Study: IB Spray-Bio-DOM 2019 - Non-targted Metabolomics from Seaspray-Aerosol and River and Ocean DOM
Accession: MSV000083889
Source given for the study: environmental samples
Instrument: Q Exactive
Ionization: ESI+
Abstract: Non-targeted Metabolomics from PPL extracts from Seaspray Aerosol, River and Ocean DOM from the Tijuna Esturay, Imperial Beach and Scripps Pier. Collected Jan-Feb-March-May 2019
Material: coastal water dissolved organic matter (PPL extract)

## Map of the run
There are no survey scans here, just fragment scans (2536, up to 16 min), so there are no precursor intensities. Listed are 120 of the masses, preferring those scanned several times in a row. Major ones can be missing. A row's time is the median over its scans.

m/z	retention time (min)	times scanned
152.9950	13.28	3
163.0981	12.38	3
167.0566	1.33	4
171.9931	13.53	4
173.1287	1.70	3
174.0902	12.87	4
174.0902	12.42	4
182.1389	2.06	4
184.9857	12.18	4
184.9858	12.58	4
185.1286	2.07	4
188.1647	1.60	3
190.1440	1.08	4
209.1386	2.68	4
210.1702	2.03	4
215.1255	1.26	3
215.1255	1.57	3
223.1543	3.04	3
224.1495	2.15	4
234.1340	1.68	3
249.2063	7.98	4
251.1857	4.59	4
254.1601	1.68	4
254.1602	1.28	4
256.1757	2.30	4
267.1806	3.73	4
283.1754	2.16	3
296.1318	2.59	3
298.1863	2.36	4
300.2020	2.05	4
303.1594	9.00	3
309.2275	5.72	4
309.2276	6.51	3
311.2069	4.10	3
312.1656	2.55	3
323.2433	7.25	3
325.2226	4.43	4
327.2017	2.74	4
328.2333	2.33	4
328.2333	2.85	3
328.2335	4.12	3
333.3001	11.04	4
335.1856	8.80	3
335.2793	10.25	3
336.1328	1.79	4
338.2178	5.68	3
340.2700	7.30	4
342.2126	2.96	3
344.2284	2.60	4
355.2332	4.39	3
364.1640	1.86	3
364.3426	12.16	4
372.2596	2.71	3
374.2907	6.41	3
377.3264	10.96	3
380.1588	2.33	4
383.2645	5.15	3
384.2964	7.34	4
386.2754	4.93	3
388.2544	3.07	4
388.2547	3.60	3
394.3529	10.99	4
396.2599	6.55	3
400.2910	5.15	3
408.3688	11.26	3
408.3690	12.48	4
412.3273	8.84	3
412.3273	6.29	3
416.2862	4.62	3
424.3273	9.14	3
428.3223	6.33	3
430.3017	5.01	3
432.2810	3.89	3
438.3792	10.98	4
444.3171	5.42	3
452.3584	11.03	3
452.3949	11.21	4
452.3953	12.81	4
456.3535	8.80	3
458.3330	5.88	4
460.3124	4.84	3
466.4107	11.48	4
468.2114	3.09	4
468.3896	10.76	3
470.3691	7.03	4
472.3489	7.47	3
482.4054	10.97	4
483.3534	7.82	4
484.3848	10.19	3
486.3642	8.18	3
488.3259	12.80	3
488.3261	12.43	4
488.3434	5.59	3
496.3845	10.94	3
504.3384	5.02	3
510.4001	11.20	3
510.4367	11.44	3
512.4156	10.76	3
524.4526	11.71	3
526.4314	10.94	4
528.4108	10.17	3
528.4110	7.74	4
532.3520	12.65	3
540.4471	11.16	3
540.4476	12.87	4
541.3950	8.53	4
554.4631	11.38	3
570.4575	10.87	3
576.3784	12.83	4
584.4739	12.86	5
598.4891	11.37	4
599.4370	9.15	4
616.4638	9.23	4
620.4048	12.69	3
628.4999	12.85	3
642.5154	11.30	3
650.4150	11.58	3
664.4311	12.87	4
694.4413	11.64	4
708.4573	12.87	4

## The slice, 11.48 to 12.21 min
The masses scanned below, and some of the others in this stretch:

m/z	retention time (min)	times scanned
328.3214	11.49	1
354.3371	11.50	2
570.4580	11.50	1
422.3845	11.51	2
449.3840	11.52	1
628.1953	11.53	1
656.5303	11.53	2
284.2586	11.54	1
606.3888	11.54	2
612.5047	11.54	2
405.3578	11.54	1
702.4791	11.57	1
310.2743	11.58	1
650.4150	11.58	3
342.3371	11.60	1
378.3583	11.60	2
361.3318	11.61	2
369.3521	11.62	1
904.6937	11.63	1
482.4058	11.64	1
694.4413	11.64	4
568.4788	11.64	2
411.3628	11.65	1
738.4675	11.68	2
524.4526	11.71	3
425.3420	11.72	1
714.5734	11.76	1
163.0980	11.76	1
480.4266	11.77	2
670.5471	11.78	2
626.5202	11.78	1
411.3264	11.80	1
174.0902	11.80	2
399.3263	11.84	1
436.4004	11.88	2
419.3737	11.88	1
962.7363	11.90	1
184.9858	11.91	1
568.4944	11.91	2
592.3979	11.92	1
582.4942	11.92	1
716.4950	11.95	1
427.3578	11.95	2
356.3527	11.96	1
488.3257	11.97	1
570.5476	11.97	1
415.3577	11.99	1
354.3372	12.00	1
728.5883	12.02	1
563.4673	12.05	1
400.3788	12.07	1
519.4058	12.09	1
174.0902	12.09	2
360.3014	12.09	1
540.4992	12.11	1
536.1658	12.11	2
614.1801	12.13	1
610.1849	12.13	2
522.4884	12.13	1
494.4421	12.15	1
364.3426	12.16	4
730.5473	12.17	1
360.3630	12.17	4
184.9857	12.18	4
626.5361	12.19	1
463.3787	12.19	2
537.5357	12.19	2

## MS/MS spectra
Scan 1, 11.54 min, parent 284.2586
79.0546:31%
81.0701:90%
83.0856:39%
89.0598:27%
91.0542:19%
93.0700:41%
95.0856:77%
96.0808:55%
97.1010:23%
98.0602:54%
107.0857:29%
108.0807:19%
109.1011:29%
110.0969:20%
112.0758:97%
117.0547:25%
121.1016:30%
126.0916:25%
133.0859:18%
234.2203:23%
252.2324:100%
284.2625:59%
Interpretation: Ion formula probably C17H34NO2+.
Peaks:
252.2324 = C16H30NO+ loss of CH4O
126.0916 = C7H12NO+ loss of C10H22O
121.1016 = C9H13+
112.0758 = C6H10NO+ loss of C11H24O
110.0969 = C7H12N+ loss of C10H22O2
109.1011 = C8H13+ loss of C9H21NO2
108.0807 = C7H10N+
107.0857 = C8H11+
98.0602 = C5H8NO+ loss of C12H26O
97.1010 = C7H13+ loss of C10H21NO2
96.0808 = C6H10N+ loss of C11H24O2
95.0856 = C7H11+ loss of C10H23NO2
93.0700 = C7H9+
91.0542 = C7H7+
83.0856 = C6H11+
81.0701 = C6H9+
79.0546 = C6H7+

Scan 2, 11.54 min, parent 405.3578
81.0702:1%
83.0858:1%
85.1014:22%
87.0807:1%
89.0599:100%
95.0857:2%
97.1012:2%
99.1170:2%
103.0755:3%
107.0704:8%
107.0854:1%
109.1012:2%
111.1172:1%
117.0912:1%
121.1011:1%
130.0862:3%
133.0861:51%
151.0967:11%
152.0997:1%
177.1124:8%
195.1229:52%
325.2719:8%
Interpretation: Likely formula C23H48O5 ([M+H]+, ion C23H49O5+). Likely class: Organooxygen compounds.
Peaks:
195.1229 = C8H19O5+
151.0967 = C6H15O4+
107.0704 = C4H11O3+
85.1014 = C6H13+

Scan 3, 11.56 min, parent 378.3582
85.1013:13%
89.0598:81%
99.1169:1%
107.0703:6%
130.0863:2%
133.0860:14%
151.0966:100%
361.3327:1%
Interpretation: Tentatively 2-[2-(2-pentadecoxyethoxy)ethoxy]ethanol, CCCCCCCCCCCCCCCOCCOCCOCCO or a related isomer (C21H44O4, [M+NH4]+). Likely class: Organooxygen compounds.
Peaks:
151.0966 = C6H15O4+
107.0703 = C4H11O3+
85.1013 = C6H13+

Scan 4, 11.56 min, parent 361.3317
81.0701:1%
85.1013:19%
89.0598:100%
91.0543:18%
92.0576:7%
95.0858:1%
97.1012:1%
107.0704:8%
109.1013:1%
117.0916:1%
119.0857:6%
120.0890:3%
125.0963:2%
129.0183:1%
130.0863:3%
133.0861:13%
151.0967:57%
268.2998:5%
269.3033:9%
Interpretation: Comes out with scan 3, and together they fit one molecule, C21H44O4, as [M+NH4]+ there and [M+H]+ here. The ion is then C21H45O4+.
Peaks:
151.0967 = C6H15O4+
119.0857 = C9H11+
107.0704 = C4H11O3+
91.0543 = C7H7+
85.1013 = C6H13+
Ranked candidates for C21H44O4 [M+H]+:
43% 2-[2-(2-pentadecoxyethoxy)ethoxy]ethanol, CCCCCCCCCCCCCCCOCCOCCOCCO
4% 2-[2-[2-(3,7,11-trimethyldodecoxy)ethoxy]ethoxy]ethanol, CC(C)CCCC(C)CCCC(C)CCOCCOCCOCCO
53% something else

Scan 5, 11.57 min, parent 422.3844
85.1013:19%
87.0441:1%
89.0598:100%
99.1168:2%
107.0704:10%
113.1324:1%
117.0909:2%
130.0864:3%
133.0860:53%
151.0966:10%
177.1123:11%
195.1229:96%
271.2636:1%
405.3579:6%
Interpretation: Comes out with scan 2, and the two masses fit one molecule, C23H48O5, as [M+H]+ there and [M+NH4]+ here. Tentatively 2-[2-[2-(2-pentadecoxyethoxy)ethoxy]ethoxy]ethanol, CCCCCCCCCCCCCCCOCCOCCOCCOCCO or a related isomer (C23H48O5, [M+NH4]+).
Peaks:
405.3579 = C23H49O5+ loss of NH3
195.1229 = C8H19O5+
151.0966 = C6H15O4+
107.0704 = C4H11O3+
85.1013 = C6H13+

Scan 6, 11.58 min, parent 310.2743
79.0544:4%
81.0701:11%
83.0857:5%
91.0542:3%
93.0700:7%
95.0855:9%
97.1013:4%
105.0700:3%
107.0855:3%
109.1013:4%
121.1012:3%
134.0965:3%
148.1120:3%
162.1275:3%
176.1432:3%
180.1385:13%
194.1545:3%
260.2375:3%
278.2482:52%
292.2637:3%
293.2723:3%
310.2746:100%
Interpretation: Composition C19H36NO2+; not identified further.
Peaks:
310.2746 = precursor
292.2637 = C19H34NO+ loss of H2O
278.2482 = C18H32NO+ loss of CH4O
260.2375 = C18H30N+
194.1545 = C12H20NO+ loss of C7H16O
180.1385 = C11H18NO+ loss of C8H18O
162.1275 = C11H16N+
148.1120 = C10H14N+
134.0965 = C9H12N+
121.1012 = C9H13+ loss of C10H23NO2
109.1013 = C8H13+
107.0855 = C8H11+
105.0700 = C8H9+
97.1013 = C7H13+
95.0855 = C7H11+
93.0700 = C7H9+
91.0542 = C7H7+
83.0857 = C6H11+
81.0701 = C6H9+
79.0544 = C6H7+

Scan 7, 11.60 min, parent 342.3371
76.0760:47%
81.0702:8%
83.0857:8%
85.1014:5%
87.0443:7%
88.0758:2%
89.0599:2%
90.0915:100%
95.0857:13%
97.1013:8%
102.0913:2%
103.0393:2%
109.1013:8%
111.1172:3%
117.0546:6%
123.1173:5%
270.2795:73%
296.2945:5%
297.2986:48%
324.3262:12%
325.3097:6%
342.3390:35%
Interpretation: [M+H]+ of C21H43NO2; probably CCCCCCCCCCCCCCCCC(=O)OCC(C)(C)N or a near isomer. Likely class: Fatty Acyls.
Peaks:
342.3390 = precursor
325.3097 = C21H41O2+ loss of NH3
324.3262 = C21H42NO+ loss of H2O
296.2945 = C19H38NO+ loss of C2H6O
270.2795 = C17H36NO+ loss of C4H8O
123.1173 = C9H15+
109.1013 = C8H13+
97.1013 = C7H13+
95.0857 = C7H11+
90.0915 = C4H12NO+
87.0443 = C4H7O2+
85.1014 = C6H13+
83.0857 = C6H11+
81.0702 = C6H9+
76.0760 = C3H10NO+

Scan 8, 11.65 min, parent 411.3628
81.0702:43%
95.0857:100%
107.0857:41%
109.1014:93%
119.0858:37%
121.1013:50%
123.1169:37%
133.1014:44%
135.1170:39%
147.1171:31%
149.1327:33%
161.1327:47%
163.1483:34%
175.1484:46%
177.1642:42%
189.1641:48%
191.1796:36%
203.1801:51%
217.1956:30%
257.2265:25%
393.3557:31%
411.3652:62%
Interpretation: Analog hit: Beta-Boswellic acid | CC1CCC2(C)CCC3(C)C(=CCC4C5(C)CCC(O)C(C)(C(=O)O)C5CCC43C)C2C1C | [M+H-H2O]+ | delta -27.9949 | -CO. That gives C29H47O+. The scaffold is a hypothesis.
Peaks:
411.3652 = precursor
217.1956 = C16H25+ loss of C13H22O
203.1801 = C15H23+
191.1796 = C14H23+
189.1641 = C14H21+
177.1642 = C13H21+
175.1484 = C13H19+
163.1483 = C12H19+
161.1327 = C12H17+
149.1327 = C11H17+
147.1171 = C11H15+
135.1170 = C10H15+
123.1169 = C9H15+
121.1013 = C9H13+
119.0858 = C9H11+
109.1014 = C8H13+
107.0857 = C8H11+
95.0857 = C7H11+
81.0702 = C6H9+

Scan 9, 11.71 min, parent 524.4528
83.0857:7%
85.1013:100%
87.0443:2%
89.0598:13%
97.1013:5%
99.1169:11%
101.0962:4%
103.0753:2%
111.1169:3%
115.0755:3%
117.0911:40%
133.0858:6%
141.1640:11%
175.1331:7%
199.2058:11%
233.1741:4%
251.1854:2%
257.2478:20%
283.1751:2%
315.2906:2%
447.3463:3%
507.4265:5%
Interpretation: Likely formula C28H58O7 ([M+NH4]+, ion C28H62NO7+). Likely class: Organooxygen compounds.
Peaks:
507.4265 = C28H59O7+ loss of NH3
257.2478 = C16H33O2+
199.2058 = C13H27O+
175.1331 = C9H19O3+
141.1640 = C10H21+
117.0911 = C6H13O2+
101.0962 = C6H13O+
99.1169 = C7H15+
97.1013 = C7H13+
85.1013 = C6H13+
83.0857 = C6H11+
Ranked candidates for C28H58O7 [M+NH4]+:
22% CCCCCCCCCCOCC(C)OCC(C)OCC(C)OCC(C)OCC(C)OCC(C)O (in silico)
78% something else

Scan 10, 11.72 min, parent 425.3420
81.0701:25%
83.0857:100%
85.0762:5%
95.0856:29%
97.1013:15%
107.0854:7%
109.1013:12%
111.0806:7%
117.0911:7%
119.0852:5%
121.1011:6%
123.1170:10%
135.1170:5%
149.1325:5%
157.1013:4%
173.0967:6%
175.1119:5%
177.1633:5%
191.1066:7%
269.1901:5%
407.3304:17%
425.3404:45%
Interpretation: Composition C29H45O2+; not identified further.
Peaks:
425.3404 = precursor
407.3304 = C29H43O+ loss of H2O
269.1901 = C19H25O+ loss of C10H20O
191.1066 = C12H15O2+
177.1633 = C13H21+
175.1119 = C12H15O+
173.0967 = C12H13O+
157.1013 = C12H13+
149.1325 = C11H17+
135.1170 = C10H15+
123.1170 = C9H15+
121.1011 = C9H13+
119.0852 = C9H11+
117.0911 = C6H13O2+
111.0806 = C7H11O+
109.1013 = C8H13+
107.0854 = C8H11+
97.1013 = C7H13+
95.0856 = C7H11+
83.0857 = C6H11+
81.0701 = C6H9+

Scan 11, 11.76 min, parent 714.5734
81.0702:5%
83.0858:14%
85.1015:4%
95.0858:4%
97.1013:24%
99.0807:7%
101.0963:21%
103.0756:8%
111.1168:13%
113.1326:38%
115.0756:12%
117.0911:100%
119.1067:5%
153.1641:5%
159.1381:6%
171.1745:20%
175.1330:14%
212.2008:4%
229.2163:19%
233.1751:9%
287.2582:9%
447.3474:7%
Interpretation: Likely formula C37H76O11 ([M+NH4]+, ion C37H80NO11+).
Peaks:
287.2582 = C17H35O3+
233.1751 = C12H25O4+
229.2163 = C14H29O2+
175.1330 = C9H19O3+
171.1745 = C11H23O+
159.1381 = C9H19O2+
153.1641 = C11H21+
119.1067 = C6H15O2+
117.0911 = C6H13O2+
115.0756 = C6H11O2+
113.1326 = C8H17+
111.1168 = C8H15+
103.0756 = C5H11O2+
101.0963 = C6H13O+
99.0807 = C6H11O+
97.1013 = C7H13+
95.0858 = C7H11+
85.1015 = C6H13+
83.0858 = C6H11+
81.0702 = C6H9+

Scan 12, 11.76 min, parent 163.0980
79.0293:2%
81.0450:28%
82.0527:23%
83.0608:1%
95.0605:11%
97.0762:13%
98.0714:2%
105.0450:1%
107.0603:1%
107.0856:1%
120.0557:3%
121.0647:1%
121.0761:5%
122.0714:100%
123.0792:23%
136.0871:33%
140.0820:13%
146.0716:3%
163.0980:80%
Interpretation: Composition C8H11N4+; not identified further.
Peaks:
163.0980 = precursor
136.0871 = C7H10N3+ loss of HCN
123.0792 = C6H9N3+•
122.0714 = C6H8N3+ loss of C2H3N
121.0761 = C7H9N2+ loss of CH2N2
97.0762 = C5H9N2+ loss of C3H2N2
95.0605 = C5H7N2+ loss of C3H4N2
81.0450 = C4H5N2+ loss of C4H6N2

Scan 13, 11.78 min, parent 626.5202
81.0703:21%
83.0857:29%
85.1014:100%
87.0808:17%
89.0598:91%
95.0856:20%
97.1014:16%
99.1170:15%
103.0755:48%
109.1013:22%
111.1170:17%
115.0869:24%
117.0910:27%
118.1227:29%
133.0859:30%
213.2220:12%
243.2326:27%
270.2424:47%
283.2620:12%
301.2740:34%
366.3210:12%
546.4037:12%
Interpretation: Composition C33H72NO9+; not identified further.
Peaks:
301.2740 = C18H37O3+
270.2424 = C16H32NO2+
243.2326 = C15H31O2+
213.2220 = C14H29O+
117.0910 = C6H13O2+
111.1170 = C8H15+
109.1013 = C8H13+
103.0755 = C5H11O2+
99.1170 = C7H15+
97.1014 = C7H13+
95.0856 = C7H11+
87.0808 = C5H11O+
85.1014 = C6H13+
83.0857 = C6H11+
81.0703 = C6H9+

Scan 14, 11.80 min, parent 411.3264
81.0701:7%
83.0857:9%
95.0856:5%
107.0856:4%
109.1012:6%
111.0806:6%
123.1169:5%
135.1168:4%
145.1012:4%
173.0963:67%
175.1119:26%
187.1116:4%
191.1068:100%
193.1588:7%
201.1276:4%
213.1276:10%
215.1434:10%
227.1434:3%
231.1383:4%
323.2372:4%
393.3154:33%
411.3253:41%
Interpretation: Composition C28H43O2+; not identified further. Likely class: Steroids and steroid derivatives.
Peaks:
411.3253 = precursor
393.3154 = C28H41O+ loss of H2O
323.2372 = C23H31O+ loss of C5H12O
215.1434 = C15H19O+ loss of C13H24O
213.1276 = C15H17O+ loss of C13H26O
193.1588 = C13H21O+
191.1068 = C12H15O2+
187.1116 = C13H15O+
175.1119 = C12H15O+
173.0963 = C12H13O+
123.1169 = C9H15+
111.0806 = C7H11O+
109.1012 = C8H13+
107.0856 = C8H11+
95.0856 = C7H11+
83.0857 = C6H11+
81.0701 = C6H9+

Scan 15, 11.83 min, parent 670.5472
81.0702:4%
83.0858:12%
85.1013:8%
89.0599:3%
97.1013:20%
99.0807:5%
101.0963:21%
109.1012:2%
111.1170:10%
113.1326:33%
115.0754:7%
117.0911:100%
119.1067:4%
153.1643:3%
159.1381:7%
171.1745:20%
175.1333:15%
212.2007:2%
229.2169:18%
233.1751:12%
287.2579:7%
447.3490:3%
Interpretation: Likely formula C35H72O10 ([M+NH4]+, ion C35H76NO10+).
Peaks:
287.2579 = C17H35O3+
233.1751 = C12H25O4+
229.2169 = C14H29O2+
175.1333 = C9H19O3+
171.1745 = C11H23O+
159.1381 = C9H19O2+
119.1067 = C6H15O2+
117.0911 = C6H13O2+
115.0754 = C6H11O2+
113.1326 = C8H17+
111.1170 = C8H15+
101.0963 = C6H13O+
99.0807 = C6H11O+
97.1013 = C7H13+
85.1013 = C6H13+
83.0858 = C6H11+
Ranked candidates for C35H72O10 [M+NH4]+:
14% CCCCCCCCOCC(C)OCC(C)OCC(C)OCC(C)OCC(C)OCC(C)OCC(C)OCC(C)OCC(C)O (in silico)
86% something else

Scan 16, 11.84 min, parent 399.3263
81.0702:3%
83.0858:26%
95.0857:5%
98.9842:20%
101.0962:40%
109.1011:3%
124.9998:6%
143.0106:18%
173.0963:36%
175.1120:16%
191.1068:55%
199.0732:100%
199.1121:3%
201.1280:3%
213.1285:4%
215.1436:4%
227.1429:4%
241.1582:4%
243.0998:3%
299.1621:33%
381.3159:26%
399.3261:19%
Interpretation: Ion formula probably C27H43O2+.
Peaks:
399.3261 = precursor
381.3159 = C27H41O+ loss of H2O
241.1582 = C17H21O+ loss of C10H22O
213.1285 = C15H17O+ loss of C12H26O
191.1068 = C12H15O2+
175.1120 = C12H15O+
173.0963 = C12H13O+
101.0962 = C6H13O+
95.0857 = C7H11+
83.0858 = C6H11+
Ranked candidates:
4% CC1=C(C=CC2=CCCC3(C)C2CCC3C(C)CCCC(C)C)CC(O)CC1=O as [M+H]+
4% 5alpha,8alpha-epidioxycholest-6-en-3beta-ol, CC(C)CCCC(C)C1CCC2C1(C)CCC1C23C=CC2(CC(O)CCC12C)OO3 as [M+H-H2O]+
3% CC(C)CCCC(C)C1CCC2C3C=CC4=CC(=O)CC(O)C4(C)C3CCC12C as [M+H]+
89% something else

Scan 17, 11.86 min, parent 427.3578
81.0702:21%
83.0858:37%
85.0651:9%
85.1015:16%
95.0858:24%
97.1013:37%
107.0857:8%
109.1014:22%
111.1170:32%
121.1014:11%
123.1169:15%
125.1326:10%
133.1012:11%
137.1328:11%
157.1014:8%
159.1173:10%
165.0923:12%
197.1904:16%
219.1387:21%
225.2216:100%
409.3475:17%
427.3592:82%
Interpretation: Composition C29H47O2+; not identified further.
Peaks:
427.3592 = precursor
409.3475 = C29H45O+ loss of H2O
225.2216 = C15H29O+
219.1387 = C14H19O2+
197.1904 = C13H25O+
159.1173 = C12H15+
157.1014 = C12H13+
137.1328 = C10H17+
125.1326 = C9H17+
123.1169 = C9H15+
121.1014 = C9H13+
111.1170 = C8H15+
109.1014 = C8H13+
107.0857 = C8H11+
97.1013 = C7H13+
95.0858 = C7H11+
85.1015 = C6H13+
85.0651 = C5H9O+
83.0858 = C6H11+
81.0702 = C6H9+

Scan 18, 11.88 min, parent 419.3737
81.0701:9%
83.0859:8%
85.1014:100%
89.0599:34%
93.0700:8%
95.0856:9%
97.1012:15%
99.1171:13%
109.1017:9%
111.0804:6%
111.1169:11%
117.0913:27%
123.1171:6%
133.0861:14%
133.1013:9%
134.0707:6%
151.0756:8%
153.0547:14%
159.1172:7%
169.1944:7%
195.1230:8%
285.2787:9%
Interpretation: Likely formula C24H50O5 ([M+H]+, ion C24H51O5+).
Peaks:
285.2787 = C18H37O2+ loss of C6H14O3
195.1230 = C8H19O5+
169.1944 = C12H25+
159.1172 = C12H15+
123.1171 = C9H15+
117.0913 = C6H13O2+
111.1169 = C8H15+
111.0804 = C7H11O+
109.1017 = C8H13+
99.1171 = C7H15+
97.1012 = C7H13+
95.0856 = C7H11+
93.0700 = C7H9+
85.1014 = C6H13+
83.0859 = C6H11+
81.0701 = C6H9+
Ranked candidates for C24H50O5 [M+H]+:
51% CCCCCCCCCCCCOCC(C)OCC(C)OCC(C)OCC(C)O
10% 2-[2-[2-(2-dodecoxypropoxy)propoxy]propoxy]propan-1-ol, CCCCCCCCCCCCOC(C)COC(C)COC(C)COC(C)CO
39% something else

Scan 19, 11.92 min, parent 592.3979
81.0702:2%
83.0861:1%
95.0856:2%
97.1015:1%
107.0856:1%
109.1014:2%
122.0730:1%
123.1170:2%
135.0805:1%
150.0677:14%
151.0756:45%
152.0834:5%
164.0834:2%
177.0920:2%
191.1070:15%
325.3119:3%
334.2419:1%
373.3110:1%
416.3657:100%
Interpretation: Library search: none. Ranked ion formulas (unconfirmed): C30H59NO8P+, score 0.65. If right, neutral C30H58NO8P, [M+H]+. Under C30H59NO8P+: fragment formulas: 191.1070 C12H15O2+, 151.0756 C9H11O2+. Precursor loses C6H8O6 to 416.3657.

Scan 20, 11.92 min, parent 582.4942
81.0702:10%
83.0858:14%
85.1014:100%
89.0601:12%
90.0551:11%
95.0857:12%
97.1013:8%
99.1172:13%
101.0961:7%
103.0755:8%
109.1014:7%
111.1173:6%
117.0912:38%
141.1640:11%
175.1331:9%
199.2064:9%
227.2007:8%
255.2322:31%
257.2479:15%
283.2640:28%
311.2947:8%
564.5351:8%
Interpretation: Likely formula C31H64O8 ([M+NH4]+, ion C31H68NO8+).
Peaks:
311.2947 = C20H39O2+
283.2640 = C18H35O2+
257.2479 = C16H33O2+
255.2322 = C16H31O2+
227.2007 = C14H27O2+
199.2064 = C13H27O+
175.1331 = C9H19O3+
141.1640 = C10H21+
117.0912 = C6H13O2+
111.1173 = C8H15+
109.1014 = C8H13+
103.0755 = C5H11O2+
101.0961 = C6H13O+
99.1172 = C7H15+
97.1013 = C7H13+
95.0857 = C7H11+
85.1014 = C6H13+
83.0858 = C6H11+
81.0702 = C6H9+
Ranked candidates for C31H64O8 [M+NH4]+:
12% CCCCCCCCCCOCC(C)OCC(C)OCC(C)OCC(C)OCC(C)OCC(C)OCC(C)O (in silico)
88% something else

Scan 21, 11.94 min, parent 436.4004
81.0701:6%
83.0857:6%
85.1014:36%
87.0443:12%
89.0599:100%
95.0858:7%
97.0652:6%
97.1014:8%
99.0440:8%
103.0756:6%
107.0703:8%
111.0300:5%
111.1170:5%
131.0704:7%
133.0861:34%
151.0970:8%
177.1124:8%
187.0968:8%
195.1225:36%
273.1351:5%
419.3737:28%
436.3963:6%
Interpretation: Appears at about the same time as scan 18, and together they fit one molecule, C24H50O5, as [M+H]+ there and [M+NH4]+ here. [M+NH4]+ of C24H50O5; probably 2-[2-[2-(2-hexadecoxyethoxy)ethoxy]ethoxy]ethanol, CCCCCCCCCCCCCCCCOCCOCCOCCOCCO or a near isomer.
Peaks:
436.3963 = precursor
419.3737 = C24H51O5+ loss of NH3
195.1225 = C8H19O5+
151.0970 = C6H15O4+
131.0704 = C6H11O3+
111.1170 = C8H15+
107.0703 = C4H11O3+
103.0756 = C5H11O2+
99.0440 = C5H7O2+
97.1014 = C7H13+
97.0652 = C6H9O+
95.0858 = C7H11+
87.0443 = C4H7O2+
85.1014 = C6H13+
83.0857 = C6H11+
81.0701 = C6H9+

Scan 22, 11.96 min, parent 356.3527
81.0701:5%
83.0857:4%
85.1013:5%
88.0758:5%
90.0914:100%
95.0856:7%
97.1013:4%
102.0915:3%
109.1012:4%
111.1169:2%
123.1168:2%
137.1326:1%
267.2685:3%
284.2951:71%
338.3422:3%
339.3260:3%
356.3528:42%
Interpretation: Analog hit: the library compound | CCCCCCCCCCCCCCCCC(=O)OCC(C)(C)N | [M+H]+ | delta +14.0157 | +CH2. Ion C22H46NO2+, neutral C22H45NO2. Most simply one more CH2 (methylated form or homolog), position undetermined. The link is tentative.
Peaks:
356.3528 = precursor
339.3260 = C22H43O2+ loss of NH3
338.3422 = C22H44NO+ loss of H2O
284.2951 = C18H38NO+ loss of C4H8O
267.2685 = C18H35O+ loss of C4H11NO
137.1326 = C10H17+
123.1168 = C9H15+
111.1169 = C8H15+
109.1012 = C8H13+
102.0915 = C5H12NO+
97.1013 = C7H13+
95.0856 = C7H11+
90.0914 = C4H12NO+
88.0758 = C4H10NO+
85.1013 = C6H13+
83.0857 = C6H11+
81.0701 = C6H9+

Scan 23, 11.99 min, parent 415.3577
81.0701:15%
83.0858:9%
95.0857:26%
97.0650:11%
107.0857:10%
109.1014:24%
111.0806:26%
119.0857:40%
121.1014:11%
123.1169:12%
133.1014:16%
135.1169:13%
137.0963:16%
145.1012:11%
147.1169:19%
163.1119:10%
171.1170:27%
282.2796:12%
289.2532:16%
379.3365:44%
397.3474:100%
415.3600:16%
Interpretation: Likely formula C28H46O2 ([M+H]+, ion C28H47O2+).
Peaks:
415.3600 = precursor
397.3474 = C28H45O+ loss of H2O
379.3365 = C28H43+ loss of 2 H2O
289.2532 = C20H33O+ loss of C8H14O
171.1170 = C13H15+
163.1119 = C11H15O+
147.1169 = C11H15+
145.1012 = C11H13+
137.0963 = C9H13O+
135.1169 = C10H15+
123.1169 = C9H15+
121.1014 = C9H13+
119.0857 = C9H11+
111.0806 = C7H11O+
109.1014 = C8H13+
107.0857 = C8H11+
97.0650 = C6H9O+
95.0857 = C7H11+
83.0858 = C6H11+
81.0701 = C6H9+

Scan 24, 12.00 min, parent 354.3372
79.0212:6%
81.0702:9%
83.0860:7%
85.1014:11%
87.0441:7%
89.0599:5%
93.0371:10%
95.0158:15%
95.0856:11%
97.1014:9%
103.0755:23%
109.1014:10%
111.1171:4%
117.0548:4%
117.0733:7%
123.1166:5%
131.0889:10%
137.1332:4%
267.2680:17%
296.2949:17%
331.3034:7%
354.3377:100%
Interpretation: Ion formula probably C22H44NO2+. This ion alone may not settle the call.
Peaks:
354.3377 = precursor
296.2949 = C19H38NO+ loss of C3H6O
267.2680 = C18H35O+ loss of C4H9NO
137.1332 = C10H17+
123.1166 = C9H15+
111.1171 = C8H15+
109.1014 = C8H13+
103.0755 = C5H11O2+
97.1014 = C7H13+
95.0856 = C7H11+
87.0441 = C4H7O2+
85.1014 = C6H13+
83.0860 = C6H11+
81.0702 = C6H9+

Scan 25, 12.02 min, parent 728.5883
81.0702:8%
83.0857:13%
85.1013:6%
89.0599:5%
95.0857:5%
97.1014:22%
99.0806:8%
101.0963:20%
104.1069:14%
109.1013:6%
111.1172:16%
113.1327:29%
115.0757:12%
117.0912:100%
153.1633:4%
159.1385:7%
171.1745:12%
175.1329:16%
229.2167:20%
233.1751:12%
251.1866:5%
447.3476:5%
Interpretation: Likely formula C38H78O11 ([M+NH4]+, ion C38H82NO11+). Likely class: Organooxygen compounds.
Peaks:
251.1866 = C12H27O5+
233.1751 = C12H25O4+
229.2167 = C14H29O2+
175.1329 = C9H19O3+
171.1745 = C11H23O+
159.1385 = C9H19O2+
153.1633 = C11H21+
117.0912 = C6H13O2+
115.0757 = C6H11O2+
113.1327 = C8H17+
111.1172 = C8H15+
109.1013 = C8H13+
101.0963 = C6H13O+
99.0806 = C6H11O+
97.1014 = C7H13+
95.0857 = C7H11+
85.1013 = C6H13+
83.0857 = C6H11+
81.0702 = C6H9+
Ranked candidates for C38H78O11 [M+NH4]+:
15% CCCCCCCCOC(C)COC(C)COC(C)COC(C)COC(C)COC(C)COC(C)COC(C)COC(C)COC(C)CO
12% CCCCCCCCOCC(C)OCC(C)OCC(C)OCC(C)OCC(C)OCC(C)OCC(C)OCC(C)OCC(C)OCC(C)O (in silico)
73% something else

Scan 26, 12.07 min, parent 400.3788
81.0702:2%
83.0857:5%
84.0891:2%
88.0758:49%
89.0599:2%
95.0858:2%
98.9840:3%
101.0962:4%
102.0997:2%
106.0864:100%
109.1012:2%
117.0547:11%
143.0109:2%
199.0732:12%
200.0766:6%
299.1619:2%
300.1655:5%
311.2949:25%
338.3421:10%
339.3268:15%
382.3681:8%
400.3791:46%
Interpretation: Likely formula C24H49NO3 ([M+H]+, ion C24H50NO3+).
Peaks:
400.3791 = precursor
382.3681 = C24H48NO2+ loss of H2O
339.3268 = C22H43O2+ loss of C2H7NO
338.3421 = C22H44NO+ loss of C2H6O2
311.2949 = C20H39O2+ loss of C4H11NO
117.0547 = C5H9O3+
106.0864 = C4H12NO2+
101.0962 = C6H13O+
88.0758 = C4H10NO+
83.0857 = C6H11+
Ranked candidates for C24H49NO3 [M+H]+:
50% N,N-bis(2-hydroxyethyl)icosanamide, CCCCCCCCCCCCCCCCCCCC(=O)N(CCO)CCO
3% N,N-bis(2-hydroxyethyl)-3,7,11,15-tetramethylhexadecanamide, CC(C)CCCC(C)CCCC(C)CCCC(C)CC(=O)N(CCO)CCO
47% something else

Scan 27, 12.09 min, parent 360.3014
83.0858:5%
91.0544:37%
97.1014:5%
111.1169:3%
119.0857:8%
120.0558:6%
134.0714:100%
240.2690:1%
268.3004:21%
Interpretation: Formula C22H37N3O ([M+H]+), rings plus double bonds: 6. No structure assigned.
Peaks:
134.0714 = C7H8N3+
120.0558 = C6H6N3+
119.0857 = C9H11+
97.1014 = C7H13+
91.0544 = C7H7+
83.0858 = C6H11+

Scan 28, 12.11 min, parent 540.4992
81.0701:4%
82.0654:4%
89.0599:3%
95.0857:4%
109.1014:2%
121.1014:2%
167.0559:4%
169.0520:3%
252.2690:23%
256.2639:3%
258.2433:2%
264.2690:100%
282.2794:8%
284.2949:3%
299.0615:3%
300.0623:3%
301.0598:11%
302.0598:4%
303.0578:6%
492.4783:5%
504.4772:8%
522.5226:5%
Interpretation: Composition C33H66NO4+; not identified further.
Peaks:
504.4772 = C33H62NO2+ loss of 2 H2O
492.4783 = C32H62NO2+ loss of CH4O2
282.2794 = C18H36NO+
264.2690 = C18H34N+
252.2690 = C17H34N+
95.0857 = C7H11+

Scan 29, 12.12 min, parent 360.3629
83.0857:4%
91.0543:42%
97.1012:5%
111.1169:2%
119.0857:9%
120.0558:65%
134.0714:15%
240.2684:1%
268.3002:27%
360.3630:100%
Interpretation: Ion formula probably C25H46N+.

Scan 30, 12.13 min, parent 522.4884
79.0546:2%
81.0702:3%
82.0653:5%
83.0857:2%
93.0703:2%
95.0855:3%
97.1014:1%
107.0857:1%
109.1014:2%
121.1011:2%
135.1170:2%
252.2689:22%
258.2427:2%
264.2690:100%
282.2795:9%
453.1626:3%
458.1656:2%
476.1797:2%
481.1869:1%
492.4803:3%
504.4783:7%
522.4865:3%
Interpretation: Fragments are those of a ceramide. Mass fits Cer 18:1;O2/15:1, C33H63NO3, as [M+H]+.
Peaks:
522.4865 = precursor
504.4783 = C33H62NO2+ loss of H2O
282.2795 = C18H36NO+
264.2690 = C18H34N+
252.2689 = C17H34N+
82.0653 = C5H8N+

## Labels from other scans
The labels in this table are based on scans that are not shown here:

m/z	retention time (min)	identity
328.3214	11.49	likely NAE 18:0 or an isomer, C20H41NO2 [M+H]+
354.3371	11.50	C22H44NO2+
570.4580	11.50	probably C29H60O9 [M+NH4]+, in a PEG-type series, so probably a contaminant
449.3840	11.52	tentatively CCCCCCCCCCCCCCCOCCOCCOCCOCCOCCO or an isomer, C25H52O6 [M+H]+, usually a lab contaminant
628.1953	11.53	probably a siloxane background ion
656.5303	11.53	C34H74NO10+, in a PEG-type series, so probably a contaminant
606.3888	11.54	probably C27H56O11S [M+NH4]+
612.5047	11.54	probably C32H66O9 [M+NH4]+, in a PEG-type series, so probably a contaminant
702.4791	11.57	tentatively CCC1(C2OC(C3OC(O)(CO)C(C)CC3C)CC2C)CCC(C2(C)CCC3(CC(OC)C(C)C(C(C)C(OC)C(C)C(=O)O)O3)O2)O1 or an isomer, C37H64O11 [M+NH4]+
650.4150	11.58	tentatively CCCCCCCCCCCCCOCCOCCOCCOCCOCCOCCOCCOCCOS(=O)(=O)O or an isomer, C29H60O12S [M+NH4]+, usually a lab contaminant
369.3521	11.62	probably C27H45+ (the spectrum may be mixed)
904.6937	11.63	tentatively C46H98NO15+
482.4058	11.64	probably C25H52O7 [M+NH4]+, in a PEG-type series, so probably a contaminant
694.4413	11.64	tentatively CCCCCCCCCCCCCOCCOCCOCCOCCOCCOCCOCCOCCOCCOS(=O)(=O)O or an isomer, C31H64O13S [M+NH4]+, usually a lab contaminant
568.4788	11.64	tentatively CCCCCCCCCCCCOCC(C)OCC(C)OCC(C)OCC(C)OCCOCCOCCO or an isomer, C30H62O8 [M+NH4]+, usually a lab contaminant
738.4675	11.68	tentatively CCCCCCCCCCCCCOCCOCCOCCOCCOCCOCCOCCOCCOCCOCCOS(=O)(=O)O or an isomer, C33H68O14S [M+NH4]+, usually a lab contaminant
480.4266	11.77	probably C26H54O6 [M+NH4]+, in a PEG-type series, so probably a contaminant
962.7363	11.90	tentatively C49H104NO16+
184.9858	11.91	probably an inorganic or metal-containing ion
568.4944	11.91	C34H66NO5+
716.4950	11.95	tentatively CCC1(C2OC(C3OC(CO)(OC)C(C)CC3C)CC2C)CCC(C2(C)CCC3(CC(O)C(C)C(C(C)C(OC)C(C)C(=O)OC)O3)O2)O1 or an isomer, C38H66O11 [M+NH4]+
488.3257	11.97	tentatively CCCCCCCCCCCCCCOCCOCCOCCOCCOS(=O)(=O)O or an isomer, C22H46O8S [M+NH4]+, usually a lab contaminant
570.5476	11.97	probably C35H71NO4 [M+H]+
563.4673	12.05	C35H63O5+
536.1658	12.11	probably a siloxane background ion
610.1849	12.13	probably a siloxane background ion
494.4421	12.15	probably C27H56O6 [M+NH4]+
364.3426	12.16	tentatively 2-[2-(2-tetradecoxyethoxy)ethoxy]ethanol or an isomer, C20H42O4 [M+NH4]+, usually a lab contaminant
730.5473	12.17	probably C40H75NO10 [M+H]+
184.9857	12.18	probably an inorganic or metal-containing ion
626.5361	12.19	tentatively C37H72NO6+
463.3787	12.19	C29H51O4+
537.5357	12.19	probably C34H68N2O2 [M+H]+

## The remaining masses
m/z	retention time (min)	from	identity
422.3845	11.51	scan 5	tentatively 2-[2-[2-(2-pentadecoxyethoxy)ethoxy]ethoxy]ethanol or an isomer, C23H48O5 [M+NH4]+, usually a lab contaminant
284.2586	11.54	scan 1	tentatively C17H34NO2+
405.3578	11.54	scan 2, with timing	probably [M+H]+ of the molecule that gives 422.3845 (C23H48O5), usually a lab contaminant
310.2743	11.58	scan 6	C19H36NO2+
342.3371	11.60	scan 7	likely CCCCCCCCCCCCCCCCC(=O)OCC(C)(C)N or an isomer, C21H43NO2 [M+H]+
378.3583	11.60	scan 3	tentatively 2-[2-(2-pentadecoxyethoxy)ethoxy]ethanol or an isomer, C21H44O4 [M+NH4]+, usually a lab contaminant
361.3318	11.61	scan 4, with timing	probably [M+H]+ of the molecule that gives 378.3583 (tentatively 2-[2-(2-pentadecoxyethoxy)ethoxy]ethanol or an isomer), usually a lab contaminant
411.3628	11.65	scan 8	C29H47O+
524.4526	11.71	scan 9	probably C28H58O7 [M+NH4]+, in a PEG-type series, so probably a contaminant
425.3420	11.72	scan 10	C29H45O2+
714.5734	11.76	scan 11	probably C37H76O11 [M+NH4]+
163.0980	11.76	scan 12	C8H11N4+
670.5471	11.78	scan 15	probably C35H72O10 [M+NH4]+
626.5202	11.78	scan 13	C33H72NO9+
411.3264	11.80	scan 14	C28H43O2+
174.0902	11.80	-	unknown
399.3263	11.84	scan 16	tentatively C27H43O2+
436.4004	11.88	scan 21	likely 2-[2-[2-(2-hexadecoxyethoxy)ethoxy]ethoxy]ethanol or an isomer, C24H50O5 [M+NH4]+, usually a lab contaminant
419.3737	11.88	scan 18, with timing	probably [M+H]+ of the molecule that gives 436.4004 (C24H50O5), usually a lab contaminant
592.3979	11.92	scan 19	unknown
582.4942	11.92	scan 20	probably C31H64O8 [M+NH4]+
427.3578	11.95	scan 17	C29H47O2+
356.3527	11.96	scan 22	probably C22H45NO2 [M+H]+
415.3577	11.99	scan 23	probably C28H46O2 [M+H]+
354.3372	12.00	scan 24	tentatively C22H44NO2+
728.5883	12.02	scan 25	probably C38H78O11 [M+NH4]+
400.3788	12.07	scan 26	probably C24H49NO3 [M+H]+
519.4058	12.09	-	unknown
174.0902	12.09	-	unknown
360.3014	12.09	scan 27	probably C22H37N3O [M+H]+
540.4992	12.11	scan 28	C33H66NO4+
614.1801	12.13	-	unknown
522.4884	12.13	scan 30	Cer 18:1;O2/15:1, C33H63NO3 [M+H]+
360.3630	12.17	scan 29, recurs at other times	tentatively C25H46N+ (perhaps background, or a peak's tail)

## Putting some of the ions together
- At 11.51 min, 2 masses probably come from one molecule, tentatively 2-[2-[2-(2-pentadecoxyethoxy)ethoxy]ethoxy]ethanol or an isomer (C23H48O5), usually a lab contaminant: 422.3845 [M+NH4]+ and 405.3578 [M+H]+.
- At 11.60 min, 2 masses probably come from one molecule, tentatively 2-[2-(2-pentadecoxyethoxy)ethoxy]ethanol or an isomer (C21H44O4), usually a lab contaminant: 378.3583 [M+NH4]+ and 361.3318 [M+H]+.
- At 11.88 min, 2 masses probably come from one molecule, likely 2-[2-[2-(2-hexadecoxyethoxy)ethoxy]ethoxy]ethanol or an isomer (C24H50O5), usually a lab contaminant: 436.4004 [M+NH4]+ and 419.3737 [M+H]+.